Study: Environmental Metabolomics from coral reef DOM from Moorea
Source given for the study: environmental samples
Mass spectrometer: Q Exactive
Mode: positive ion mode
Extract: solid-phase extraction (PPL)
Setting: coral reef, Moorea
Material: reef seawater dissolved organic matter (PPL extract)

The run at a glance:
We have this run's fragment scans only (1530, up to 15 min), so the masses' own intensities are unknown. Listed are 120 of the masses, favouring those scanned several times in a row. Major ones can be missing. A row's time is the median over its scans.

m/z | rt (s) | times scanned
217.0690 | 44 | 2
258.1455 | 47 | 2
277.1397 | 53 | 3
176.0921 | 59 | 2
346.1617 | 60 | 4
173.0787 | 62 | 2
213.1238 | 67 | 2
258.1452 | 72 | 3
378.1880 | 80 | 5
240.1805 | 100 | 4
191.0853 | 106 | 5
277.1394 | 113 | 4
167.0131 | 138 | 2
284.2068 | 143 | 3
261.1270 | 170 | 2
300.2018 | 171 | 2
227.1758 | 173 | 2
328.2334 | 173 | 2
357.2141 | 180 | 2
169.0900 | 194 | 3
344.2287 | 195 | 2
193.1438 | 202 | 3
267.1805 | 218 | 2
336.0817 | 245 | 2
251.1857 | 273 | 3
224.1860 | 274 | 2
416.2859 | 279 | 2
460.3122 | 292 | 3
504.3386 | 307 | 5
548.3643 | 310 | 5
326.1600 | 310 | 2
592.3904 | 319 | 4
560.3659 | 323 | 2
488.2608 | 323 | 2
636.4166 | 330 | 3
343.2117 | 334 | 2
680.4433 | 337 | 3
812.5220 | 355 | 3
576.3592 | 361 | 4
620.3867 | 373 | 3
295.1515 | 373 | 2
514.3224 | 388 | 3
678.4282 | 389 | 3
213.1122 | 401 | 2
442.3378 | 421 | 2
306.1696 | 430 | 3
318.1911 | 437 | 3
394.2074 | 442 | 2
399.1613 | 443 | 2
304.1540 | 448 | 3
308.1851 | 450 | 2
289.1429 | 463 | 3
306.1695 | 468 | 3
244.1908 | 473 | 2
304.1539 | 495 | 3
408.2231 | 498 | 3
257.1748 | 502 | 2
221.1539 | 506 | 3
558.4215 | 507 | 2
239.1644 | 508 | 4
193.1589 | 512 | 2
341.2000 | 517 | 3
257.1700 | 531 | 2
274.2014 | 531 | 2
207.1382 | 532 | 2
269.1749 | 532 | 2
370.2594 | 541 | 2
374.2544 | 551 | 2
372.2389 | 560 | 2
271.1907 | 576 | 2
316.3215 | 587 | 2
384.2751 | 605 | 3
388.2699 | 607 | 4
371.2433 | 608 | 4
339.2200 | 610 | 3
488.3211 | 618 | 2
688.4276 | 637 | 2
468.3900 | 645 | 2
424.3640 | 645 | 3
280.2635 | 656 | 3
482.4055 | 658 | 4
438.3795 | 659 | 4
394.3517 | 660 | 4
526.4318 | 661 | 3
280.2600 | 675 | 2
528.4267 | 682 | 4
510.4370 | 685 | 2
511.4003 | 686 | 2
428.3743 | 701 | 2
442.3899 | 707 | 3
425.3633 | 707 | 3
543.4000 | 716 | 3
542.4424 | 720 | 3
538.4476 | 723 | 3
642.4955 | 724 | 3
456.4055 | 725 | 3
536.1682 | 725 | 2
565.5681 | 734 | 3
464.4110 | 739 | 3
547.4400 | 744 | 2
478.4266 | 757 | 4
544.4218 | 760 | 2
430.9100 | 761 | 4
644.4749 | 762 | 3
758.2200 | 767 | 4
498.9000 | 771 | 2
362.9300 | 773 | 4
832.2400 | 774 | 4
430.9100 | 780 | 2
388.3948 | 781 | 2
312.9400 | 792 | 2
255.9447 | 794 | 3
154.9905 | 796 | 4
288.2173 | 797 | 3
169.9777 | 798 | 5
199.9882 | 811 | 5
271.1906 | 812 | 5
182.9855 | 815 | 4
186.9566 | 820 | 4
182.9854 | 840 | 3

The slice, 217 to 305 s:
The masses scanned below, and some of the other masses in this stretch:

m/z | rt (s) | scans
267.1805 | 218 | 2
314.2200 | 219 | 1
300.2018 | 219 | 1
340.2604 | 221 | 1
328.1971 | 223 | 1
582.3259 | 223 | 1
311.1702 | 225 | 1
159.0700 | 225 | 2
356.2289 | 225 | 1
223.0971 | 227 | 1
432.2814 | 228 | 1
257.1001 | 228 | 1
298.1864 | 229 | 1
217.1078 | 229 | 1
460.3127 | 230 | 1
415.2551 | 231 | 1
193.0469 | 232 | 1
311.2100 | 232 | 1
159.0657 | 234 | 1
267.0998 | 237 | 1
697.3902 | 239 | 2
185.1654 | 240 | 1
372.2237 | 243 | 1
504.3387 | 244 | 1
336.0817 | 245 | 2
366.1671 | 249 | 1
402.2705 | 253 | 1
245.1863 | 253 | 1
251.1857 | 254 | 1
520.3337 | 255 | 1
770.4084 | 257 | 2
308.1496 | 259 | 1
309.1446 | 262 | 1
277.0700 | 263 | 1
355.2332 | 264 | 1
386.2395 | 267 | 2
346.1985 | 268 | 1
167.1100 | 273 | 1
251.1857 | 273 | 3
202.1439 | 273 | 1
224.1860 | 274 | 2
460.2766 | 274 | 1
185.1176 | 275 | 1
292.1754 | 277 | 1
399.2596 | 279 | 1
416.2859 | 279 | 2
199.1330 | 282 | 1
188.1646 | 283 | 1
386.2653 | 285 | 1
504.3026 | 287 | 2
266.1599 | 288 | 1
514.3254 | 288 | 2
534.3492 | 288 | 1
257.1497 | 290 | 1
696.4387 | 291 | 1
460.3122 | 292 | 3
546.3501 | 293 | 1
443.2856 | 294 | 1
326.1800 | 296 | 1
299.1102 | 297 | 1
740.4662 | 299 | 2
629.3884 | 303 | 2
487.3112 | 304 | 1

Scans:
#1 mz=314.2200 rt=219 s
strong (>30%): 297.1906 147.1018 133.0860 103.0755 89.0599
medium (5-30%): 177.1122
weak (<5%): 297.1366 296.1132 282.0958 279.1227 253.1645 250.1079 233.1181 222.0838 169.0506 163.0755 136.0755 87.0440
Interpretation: Ion formula probably C13H32NO7+. (p = 0.73).
Peaks: m/z 297.1906 C13H29O7+ | m/z 147.1018 C7H15O3+ | m/z 133.0860 C6H13O3+ | m/z 103.0755 C5H11O2+ | m/z 89.0599 C4H9O2+ | m/z 87.0440 C4H7O2+
Structure candidates for C13H28O7 [M+NH4]+, most likely first: hexaethylene glycol monomethyl ether, COCCOCCOCCOCCOCCOCCO, p=0.20 | none of these, p=0.80

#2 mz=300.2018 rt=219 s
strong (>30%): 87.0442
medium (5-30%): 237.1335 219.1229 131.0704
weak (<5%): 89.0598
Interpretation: [M+NH4]+ of C12H26O7; best candidate, uncertain: Hexaethylene glycol, OCCOCCOCCOCCOCCOCCO. (p = 0.61).
Peaks: m/z 237.1335 C10H21O6+ | m/z 219.1229 C10H19O5+ | m/z 131.0704 C6H11O3+ | m/z 87.0442 C4H7O2+
Structure candidates for C12H26O7 [M+NH4]+, most likely first: Hexaethylene glycol, OCCOCCOCCOCCOCCOCCO, p=0.61 | none of these, p=0.39

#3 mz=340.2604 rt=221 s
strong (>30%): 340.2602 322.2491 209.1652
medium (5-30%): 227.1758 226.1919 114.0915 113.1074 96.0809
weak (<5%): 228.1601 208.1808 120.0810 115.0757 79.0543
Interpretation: Likely O=C1CCCCCNC(=O)CCCCCNC(=O)CCCCCN1 (C18H33N3O3, [M+H]+). (p = 0.75). Class: Lactams.
Peaks: m/z 340.2602 precursor | m/z 322.2491 C18H32N3O2+ | m/z 227.1758 C12H23N2O2+ | m/z 226.1919 C12H24N3O+ | m/z 209.1652 C12H21N2O+ | m/z 120.0810 C8H10N+ | m/z 114.0915 C6H12NO+ | m/z 113.1074 C6H13N2+ | m/z 96.0809 C6H10N+
Structure candidates for C18H33N3O3 [M+H]+, most likely first: O=C1CCCCCNC(=O)CCCCCNC(=O)CCCCCN1, p=0.75 | none of these, p=0.25

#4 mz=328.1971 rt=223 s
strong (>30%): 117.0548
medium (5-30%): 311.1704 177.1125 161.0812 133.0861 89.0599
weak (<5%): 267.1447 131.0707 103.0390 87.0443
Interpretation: Likely COC(=O)COCCOCCOCCOCCOCCO (C13H26O8, [M+NH4]+). (p = 0.73). Class: Carboxylic acids and derivatives.
Peaks: m/z 311.1704 C13H27O8+ | m/z 177.1125 C8H17O4+ from *CCOCCOCCOCCO | m/z 161.0812 C7H13O4+ | m/z 133.0861 C6H13O3+ from *CCOCCOCCO | m/z 117.0548 C5H9O3+ | m/z 89.0599 C4H9O2+ from *CCOCCO
Structure candidates for C13H26O8 [M+NH4]+, most likely first: COC(=O)COCCOCCOCCOCCOCCO, p=0.73 | none of these, p=0.27

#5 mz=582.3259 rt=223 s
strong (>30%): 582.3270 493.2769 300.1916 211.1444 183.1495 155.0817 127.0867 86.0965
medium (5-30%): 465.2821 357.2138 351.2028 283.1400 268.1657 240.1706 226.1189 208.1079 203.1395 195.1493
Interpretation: Small ions: 155.0817 C7H11N2O2+, 127.0867 C6H11N2O+, 86.0965 C5H12N+.

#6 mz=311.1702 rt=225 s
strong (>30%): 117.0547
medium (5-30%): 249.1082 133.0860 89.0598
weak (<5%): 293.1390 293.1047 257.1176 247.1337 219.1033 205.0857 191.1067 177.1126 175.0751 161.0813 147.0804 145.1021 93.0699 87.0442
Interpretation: Comes out with scan 4, and together they fit one molecule, C13H26O8, as [M+NH4]+ there and [M+H]+ here. [M+H]+ of C13H26O8; best candidate, uncertain: COC(=O)COCCOCCOCCOCCOCCO. (p = 0.60). Class: Carboxylic acids and derivatives.
Peaks: m/z 133.0860 C6H13O3+ | m/z 117.0547 C5H9O3+ | m/z 89.0598 C4H9O2+
Structure candidates for C13H26O8 [M+H]+, most likely first: COC(=O)COCCOCCOCCOCCOCCO, p=0.60 | none of these, p=0.40

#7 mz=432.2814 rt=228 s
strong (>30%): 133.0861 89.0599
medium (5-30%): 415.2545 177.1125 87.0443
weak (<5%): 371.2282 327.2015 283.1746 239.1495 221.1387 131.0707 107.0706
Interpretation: Likely Nonaethylene glycol, OCCOCCOCCOCCOCCOCCOCCOCCOCCO (C18H38O10, [M+NH4]+). (p = 0.88). Class: Organooxygen compounds.
Peaks: m/z 415.2545 C18H39O10+ | m/z 177.1125 C8H17O4+ from *CCOCCOCCOCCO | m/z 133.0861 C6H13O3+ from *CCOCCOCCO | m/z 89.0599 C4H9O2+ from *CCOCCO | m/z 87.0443 C4H7O2+
Structure candidates for C18H38O10 [M+NH4]+, most likely first: Nonaethylene glycol, OCCOCCOCCOCCOCCOCCOCCOCCOCCO, p=0.88 | none of these, p=0.12

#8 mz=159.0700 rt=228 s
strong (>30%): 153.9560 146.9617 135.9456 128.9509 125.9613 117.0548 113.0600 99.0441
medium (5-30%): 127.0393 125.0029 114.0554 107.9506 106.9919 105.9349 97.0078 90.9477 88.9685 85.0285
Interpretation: Likely inorganic or metal-containing ion. A better scan would help confirm this. (p = 0.78)

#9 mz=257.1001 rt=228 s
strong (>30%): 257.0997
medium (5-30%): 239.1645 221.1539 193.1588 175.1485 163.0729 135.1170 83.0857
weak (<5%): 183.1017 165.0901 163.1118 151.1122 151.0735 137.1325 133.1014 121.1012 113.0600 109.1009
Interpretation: Composition C10H18NaO6+; not identified further. This ion alone may not settle the call.

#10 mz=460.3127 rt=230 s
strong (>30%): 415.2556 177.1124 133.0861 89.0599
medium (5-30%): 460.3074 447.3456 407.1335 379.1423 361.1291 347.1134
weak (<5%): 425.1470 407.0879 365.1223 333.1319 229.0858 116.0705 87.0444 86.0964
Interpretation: [M+NH4]+ of C20H42O10; best candidate, uncertain: PEG-10EO, CCOCCOCCOCCOCCOCCOCCOCCOCCOCCO. (p = 0.52). Class: Organooxygen compounds.
Peaks: m/z 460.3074 precursor | m/z 415.2556 C18H39O10+ | m/z 177.1124 C8H17O4+ | m/z 133.0861 C6H13O3+ | m/z 89.0599 C4H9O2+
Structure candidates for C20H42O10 [M+NH4]+, most likely first: PEG-10EO, CCOCCOCCOCCOCCOCCOCCOCCOCCOCCO, p=0.52 | none of these, p=0.48

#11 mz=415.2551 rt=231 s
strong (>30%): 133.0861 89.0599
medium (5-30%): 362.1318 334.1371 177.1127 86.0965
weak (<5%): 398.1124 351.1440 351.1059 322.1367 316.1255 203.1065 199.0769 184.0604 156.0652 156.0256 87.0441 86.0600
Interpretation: Comes out with scan 7, and the two masses fit one molecule, C18H38O10, as [M+NH4]+ there and [M+H]+ here. Likely Nonaethylene glycol, OCCOCCOCCOCCOCCOCCOCCOCCOCCO (C18H38O10, [M+H]+). A better scan would help confirm this. (p = 0.77).
Peaks: m/z 177.1127 C8H17O4+ from *CCOCCOCCOCCO | m/z 133.0861 C6H13O3+ from *CCOCCOCCO | m/z 89.0599 C4H9O2+ from *CCOCCO
Structure candidates for C18H38O10 [M+H]+, most likely first: Nonaethylene glycol, OCCOCCOCCOCCOCCOCCOCCOCCOCCO, p=0.77 | none of these, p=0.23

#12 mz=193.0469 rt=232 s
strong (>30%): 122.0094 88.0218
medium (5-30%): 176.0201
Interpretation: Likely (3-amino-3-oxopropyl) N,N-dimethylcarbamodithioate, CN(C)C(=S)SCCC(N)=O (C6H12N2OS2, [M+H]+). (p = 0.72). Class: Carboxylic acids and derivatives.
Peaks: m/z 176.0201 C6H10NOS2+ | m/z 122.0094 C3H8NS2+ | m/z 88.0218 C3H6NS+
Structure candidates for C6H12N2OS2 [M+H]+, most likely first: (3-amino-3-oxopropyl) N,N-dimethylcarbamodithioate, CN(C)C(=S)SCCC(N)=O, p=0.72 | none of these, p=0.28

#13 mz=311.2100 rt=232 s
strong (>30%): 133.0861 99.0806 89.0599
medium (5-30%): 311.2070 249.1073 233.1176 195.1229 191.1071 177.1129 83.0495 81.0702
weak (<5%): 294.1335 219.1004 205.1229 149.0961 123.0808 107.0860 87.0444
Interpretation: Small ions: 133.0861 C6H13O3+, 99.0806 C6H11O+, 89.0599 C4H9O2+, 83.0495 C5H7O+, 81.0702 C6H9+.

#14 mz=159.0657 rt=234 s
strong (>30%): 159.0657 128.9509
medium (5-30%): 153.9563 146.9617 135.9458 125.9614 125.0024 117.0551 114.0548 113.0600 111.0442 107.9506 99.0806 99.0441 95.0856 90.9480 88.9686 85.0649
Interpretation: Likely formula C7H10O4 ([M+H]+, ion C7H11O4+).

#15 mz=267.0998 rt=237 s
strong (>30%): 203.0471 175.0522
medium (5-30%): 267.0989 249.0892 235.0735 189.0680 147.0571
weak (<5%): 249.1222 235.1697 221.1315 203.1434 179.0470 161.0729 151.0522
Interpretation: Mass differences fit H2O to 249.0892, CH4O to 235.0735. Tentative formulas, best first: C10H20O6P+ 0.73; C15H16NaO3+ 0.15; C12H20KO4+ 0.10. Top candidate: [M+H]+ of C10H19O6P. Assuming C10H20O6P+: assigned ions: 249.0892 C10H18O5P+, 235.0735 C9H16O5P+, 203.0471 C8H12O4P+, 189.0680 C8H14O3P+, 175.0522 C7H12O3P+.

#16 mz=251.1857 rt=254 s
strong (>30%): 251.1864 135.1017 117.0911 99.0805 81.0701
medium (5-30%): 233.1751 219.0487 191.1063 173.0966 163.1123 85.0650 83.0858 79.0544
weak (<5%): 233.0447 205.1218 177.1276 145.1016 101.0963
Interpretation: C12H26O5, [M+H]+: 2,2'-(Oxydimethanediyl)bis(2-ethylpropane-1,3-diol) or an isomer (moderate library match). CCC(CO)(CO)COCC(CC)(CO)CO.
Peaks: m/z 251.1864 precursor | m/z 233.1751 C12H25O4+ | m/z 135.1017 C6H15O3+ | m/z 117.0911 C6H13O2+ | m/z 101.0963 C6H13O+ | m/z 99.0805 C6H11O+ | m/z 85.0650 C5H9O+ | m/z 83.0858 C6H11+ | m/z 81.0701 C6H9+ | m/z 79.0544 C6H7+

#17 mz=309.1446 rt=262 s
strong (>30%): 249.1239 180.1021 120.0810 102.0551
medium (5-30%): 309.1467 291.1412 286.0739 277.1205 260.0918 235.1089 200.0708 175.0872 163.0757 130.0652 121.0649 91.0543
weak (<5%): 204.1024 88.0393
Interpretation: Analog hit: 3-amino-4-((1-methoxy-1-oxo-3-phenylpropan-2-yl)amino)-2-oxobutanoic acid | COC(=O)C(Cc1ccccc1)NCC(N)C(=O)C(=O)O | [M+H]+ | delta +14.0157 | +CH2. Likely C15H20N2O5, observed as [M+H]+. Most simply one more CH2 (methylated form or homolog), position undetermined. The scaffold is a hypothesis.
Peaks: m/z 309.1467 precursor | m/z 260.0918 C14H14NO4+ | m/z 249.1239 C13H17N2O3+ | m/z 235.1089 C12H15N2O3+ | m/z 204.1024 C12H14NO2+ | m/z 200.0708 C12H10NO2+ | m/z 180.1021 C10H14NO2+ | m/z 175.0872 C10H11N2O+ | m/z 163.0757 C10H11O2+ | m/z 130.0652 C9H8N+ | m/z 121.0649 C8H9O+ | m/z 120.0810 C8H10N+ | m/z 102.0551 C4H8NO2+ | m/z 91.0543 C7H7+ | m/z 88.0393 C3H6NO2+

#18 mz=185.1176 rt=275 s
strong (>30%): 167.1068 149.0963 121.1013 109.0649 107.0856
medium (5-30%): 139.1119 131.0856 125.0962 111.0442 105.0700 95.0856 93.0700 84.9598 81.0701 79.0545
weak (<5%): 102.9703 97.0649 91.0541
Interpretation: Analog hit: Loliolide | CC1(C)CC(O)CC2(C)OC(=O)C=C12 | [M+H]+ | delta -12.0000 | -C. Likely C10H16O3, observed as [M+H]+. The link is tentative.
Peaks: m/z 167.1068 C10H15O2+ | m/z 149.0963 C10H13O+ | m/z 139.1119 C9H15O+ | m/z 131.0856 C10H11+ | m/z 125.0962 C8H13O+ | m/z 121.1013 C9H13+ | m/z 111.0442 C6H7O2+ | m/z 109.0649 C7H9O+ | m/z 107.0856 C8H11+ | m/z 105.0700 C8H9+ | m/z 97.0649 C6H9O+ | m/z 95.0856 C7H11+ | m/z 93.0700 C7H9+ | m/z 91.0541 C7H7+ | m/z 81.0701 C6H9+ | m/z 79.0545 C6H7+

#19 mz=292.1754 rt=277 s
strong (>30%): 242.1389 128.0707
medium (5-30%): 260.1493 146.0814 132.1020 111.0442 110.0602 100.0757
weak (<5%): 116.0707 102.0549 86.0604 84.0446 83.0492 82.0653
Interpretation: Likely formula C13H25NO6 ([M+H]+, ion C13H26NO6+). (p = 0.80).
Peaks: m/z 260.1493 C12H22NO5+ | m/z 242.1389 C12H20NO4+ | m/z 146.0814 C6H12NO3+ | m/z 132.1020 C6H14NO2+ | m/z 128.0707 C6H10NO2+ | m/z 111.0442 C6H7O2+ | m/z 110.0602 C6H8NO+ | m/z 100.0757 C5H10NO+ | m/z 82.0653 C5H8N+

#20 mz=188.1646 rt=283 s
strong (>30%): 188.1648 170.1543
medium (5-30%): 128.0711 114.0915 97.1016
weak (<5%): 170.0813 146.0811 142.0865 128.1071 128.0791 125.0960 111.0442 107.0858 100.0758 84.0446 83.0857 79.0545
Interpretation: Likely formula C10H21NO2 ([M+H]+, ion C10H22NO2+). (p = 0.82).
Peaks: m/z 188.1648 precursor | m/z 170.1543 C10H20NO+ | m/z 125.0960 C8H13O+ | m/z 114.0915 C6H12NO+ | m/z 97.1016 C7H13+

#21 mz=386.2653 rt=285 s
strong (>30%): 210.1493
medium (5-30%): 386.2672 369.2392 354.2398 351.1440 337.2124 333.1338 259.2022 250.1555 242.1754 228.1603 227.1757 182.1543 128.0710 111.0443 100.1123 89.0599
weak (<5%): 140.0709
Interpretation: Likely formula C19H35N3O5 ([M+H]+, ion C19H36N3O5+). (p = 0.91).
Peaks: m/z 386.2672 precursor | m/z 369.2392 C19H33N2O5+ | m/z 354.2398 C18H32N3O4+ | m/z 337.2124 C18H29N2O4+ | m/z 259.2022 C13H27N2O3+ | m/z 242.1754 C13H24NO3+ | m/z 228.1603 C12H22NO3+ | m/z 227.1757 C12H23N2O2+ | m/z 210.1493 C12H20NO2+ | m/z 182.1543 C11H20NO+ | m/z 140.0709 C7H10NO2+ | m/z 128.0710 C6H10NO2+ | m/z 111.0443 C6H7O2+ | m/z 100.1123 C6H14N+

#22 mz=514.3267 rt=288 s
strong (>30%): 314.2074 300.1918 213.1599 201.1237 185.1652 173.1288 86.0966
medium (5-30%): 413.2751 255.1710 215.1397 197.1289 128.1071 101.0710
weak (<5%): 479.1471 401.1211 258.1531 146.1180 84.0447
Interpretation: Likely formula C24H43N5O7 ([M+H]+, ion C24H44N5O7+). (p = 0.84). Class: Carboxylic acids and derivatives.
Peaks: m/z 413.2751 C20H37N4O5+ | m/z 314.2074 C15H28N3O4+ | m/z 300.1918 C14H26N3O4+ | m/z 255.1710 C13H23N2O3+ | m/z 215.1397 C10H19N2O3+ | m/z 213.1599 C11H21N2O2+ | m/z 201.1237 C9H17N2O3+ | m/z 197.1289 C10H17N2O2+ | m/z 185.1652 C10H21N2O+ | m/z 173.1288 C8H17N2O2+ | m/z 128.1071 C7H14NO+ | m/z 101.0710 C4H9N2O+ | m/z 86.0966 C5H12N+

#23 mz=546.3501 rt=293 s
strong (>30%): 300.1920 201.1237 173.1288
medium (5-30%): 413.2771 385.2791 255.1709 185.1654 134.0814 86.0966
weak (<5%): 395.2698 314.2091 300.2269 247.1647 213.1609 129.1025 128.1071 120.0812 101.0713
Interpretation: Small ions: 173.1288 C8H17N2O2+, 134.0814 C5H12NO3+, 86.0966 C5H12N+.

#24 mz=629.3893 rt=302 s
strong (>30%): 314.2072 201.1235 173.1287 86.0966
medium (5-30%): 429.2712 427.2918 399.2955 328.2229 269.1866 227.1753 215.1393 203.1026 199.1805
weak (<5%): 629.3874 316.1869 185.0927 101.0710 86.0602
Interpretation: Likely formula C29H52N6O9 ([M+H]+, ion C29H53N6O9+). (p = 0.95). Class: Carboxylic acids and derivatives.
Peaks: m/z 629.3874 precursor | m/z 429.2712 C20H37N4O6+ | m/z 328.2229 C16H30N3O4+ | m/z 314.2072 C15H28N3O4+ | m/z 269.1866 C14H25N2O3+ | m/z 227.1753 C12H23N2O2+ | m/z 215.1393 C10H19N2O3+ | m/z 203.1026 C8H15N2O4+ | m/z 201.1235 C9H17N2O3+ | m/z 199.1805 C11H23N2O+ | m/z 173.1287 C8H17N2O2+ | m/z 86.0966 C5H12N+ | m/z 86.0602 C4H8NO+

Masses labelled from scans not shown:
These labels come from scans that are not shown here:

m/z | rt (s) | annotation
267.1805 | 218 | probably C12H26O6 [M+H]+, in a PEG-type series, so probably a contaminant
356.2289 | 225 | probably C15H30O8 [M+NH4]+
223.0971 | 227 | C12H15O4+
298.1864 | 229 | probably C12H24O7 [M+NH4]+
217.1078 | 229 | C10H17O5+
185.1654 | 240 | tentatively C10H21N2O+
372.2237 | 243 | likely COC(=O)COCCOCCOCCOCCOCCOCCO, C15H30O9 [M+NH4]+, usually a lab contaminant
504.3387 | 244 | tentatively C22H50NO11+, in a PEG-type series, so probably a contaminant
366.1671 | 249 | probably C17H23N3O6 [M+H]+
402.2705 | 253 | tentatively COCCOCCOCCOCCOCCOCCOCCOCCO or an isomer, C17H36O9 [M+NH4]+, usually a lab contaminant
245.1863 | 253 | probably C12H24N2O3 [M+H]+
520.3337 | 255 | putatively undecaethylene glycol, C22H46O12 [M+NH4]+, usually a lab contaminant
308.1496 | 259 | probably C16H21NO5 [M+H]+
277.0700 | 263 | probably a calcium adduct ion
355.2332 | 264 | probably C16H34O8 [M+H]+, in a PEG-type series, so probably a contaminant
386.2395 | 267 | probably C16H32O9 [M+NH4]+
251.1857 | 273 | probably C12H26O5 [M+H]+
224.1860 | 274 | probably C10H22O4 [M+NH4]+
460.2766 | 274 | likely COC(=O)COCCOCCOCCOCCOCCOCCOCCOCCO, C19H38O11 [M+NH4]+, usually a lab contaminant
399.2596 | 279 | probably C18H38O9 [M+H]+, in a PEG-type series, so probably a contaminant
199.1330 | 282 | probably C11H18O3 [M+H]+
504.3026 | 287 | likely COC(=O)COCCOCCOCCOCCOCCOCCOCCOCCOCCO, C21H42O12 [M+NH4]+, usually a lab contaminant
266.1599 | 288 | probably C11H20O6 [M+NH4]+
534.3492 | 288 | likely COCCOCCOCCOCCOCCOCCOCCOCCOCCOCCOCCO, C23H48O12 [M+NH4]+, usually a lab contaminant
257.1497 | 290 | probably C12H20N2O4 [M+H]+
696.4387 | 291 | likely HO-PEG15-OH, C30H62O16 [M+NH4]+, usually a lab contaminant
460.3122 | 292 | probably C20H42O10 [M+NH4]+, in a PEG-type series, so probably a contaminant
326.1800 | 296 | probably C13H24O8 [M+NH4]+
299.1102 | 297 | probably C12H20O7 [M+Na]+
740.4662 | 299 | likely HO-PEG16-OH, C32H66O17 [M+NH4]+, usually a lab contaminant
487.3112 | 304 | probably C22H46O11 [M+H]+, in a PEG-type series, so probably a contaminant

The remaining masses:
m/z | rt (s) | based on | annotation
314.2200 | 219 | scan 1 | tentatively C13H32NO7+
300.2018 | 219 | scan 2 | tentatively Hexaethylene glycol, C12H26O7 [M+NH4]+, usually a lab contaminant
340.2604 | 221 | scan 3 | likely O=C1CCCCCNC(=O)CCCCCNC(=O)CCCCCN1, C18H33N3O3 [M+H]+, usually a lab contaminant
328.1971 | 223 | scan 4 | likely COC(=O)COCCOCCOCCOCCOCCO, C13H26O8 [M+NH4]+, usually a lab contaminant
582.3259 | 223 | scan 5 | unassigned
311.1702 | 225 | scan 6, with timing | probably [M+H]+ of the molecule that gives 328.1971 (likely COC(=O)COCCOCCOCCOCCOCCO), usually a lab contaminant
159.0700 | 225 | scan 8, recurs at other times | probably an inorganic or metal-containing ion (perhaps background, or a peak's tail)
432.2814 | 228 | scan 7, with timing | probably [M+NH4]+ of the molecule that gives 415.2551 (likely Nonaethylene glycol), usually a lab contaminant
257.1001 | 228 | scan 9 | probably C10H18NaO6+
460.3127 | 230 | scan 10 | tentatively PEG-10EO, C20H42O10 [M+NH4]+, usually a lab contaminant
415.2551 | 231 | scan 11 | likely Nonaethylene glycol, C18H38O10 [M+H]+, usually a lab contaminant
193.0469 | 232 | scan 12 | likely (3-amino-3-oxopropyl) N,N-dimethylcarbamodithioate, C6H12N2OS2 [M+H]+, usually a lab contaminant
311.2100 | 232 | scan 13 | unassigned
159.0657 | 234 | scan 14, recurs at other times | probably C7H10O4 [M+H]+ (perhaps background, or a peak's tail)
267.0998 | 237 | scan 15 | unassigned
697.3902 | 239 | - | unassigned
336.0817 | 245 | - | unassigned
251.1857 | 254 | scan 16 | tentatively 2,2'-(Oxydimethanediyl)bis(2-ethylpropane-1,3-diol) or an isomer, C12H26O5 [M+H]+, usually a lab contaminant
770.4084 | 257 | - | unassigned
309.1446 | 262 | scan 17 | probably C15H20N2O5 [M+H]+
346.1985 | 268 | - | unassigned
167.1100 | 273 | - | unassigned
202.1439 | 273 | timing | probably [M+NH4]+ of the molecule that gives 185.1176 (C10H16O3)
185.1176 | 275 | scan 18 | probably C10H16O3 [M+H]+
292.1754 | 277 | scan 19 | probably C13H25NO6 [M+H]+
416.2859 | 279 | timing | probably [M+NH4]+ of the molecule that gives 399.2596 (C18H38O9), in a PEG-type series, so probably a contaminant
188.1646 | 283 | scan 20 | probably C10H21NO2 [M+H]+
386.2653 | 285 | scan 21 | probably C19H35N3O5 [M+H]+
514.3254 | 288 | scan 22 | probably C24H43N5O7 [M+H]+
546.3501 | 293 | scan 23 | unassigned
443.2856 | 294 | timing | probably [M+H]+ of the molecule that gives 460.3122 (C20H42O10), in a PEG-type series, so probably a contaminant
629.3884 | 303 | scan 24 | probably C29H52N6O9 [M+H]+

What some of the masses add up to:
- At 223 s, 2 masses probably come from one molecule, likely COC(=O)COCCOCCOCCOCCOCCO (C13H26O8), usually a lab contaminant: 328.1971 [M+NH4]+ and 311.1702 [M+H]+.
- At 231 s, 2 masses probably come from one molecule, likely Nonaethylene glycol (C18H38O10), usually a lab contaminant: 415.2551 [M+H]+ and 432.2814 [M+NH4]+.
- At 275 s, 2 masses probably come from one molecule, C10H16O3: 185.1176 [M+H]+ and 202.1439 [M+NH4]+.
- At 279 s, 2 masses probably come from one molecule, C18H38O9, in a PEG-type series, so probably a contaminant: 399.2596 [M+H]+ and 416.2859 [M+NH4]+.
- At 292 s, 2 masses probably come from one molecule, C20H42O10, in a PEG-type series, so probably a contaminant: 460.3122 [M+NH4]+ and 443.2856 [M+H]+.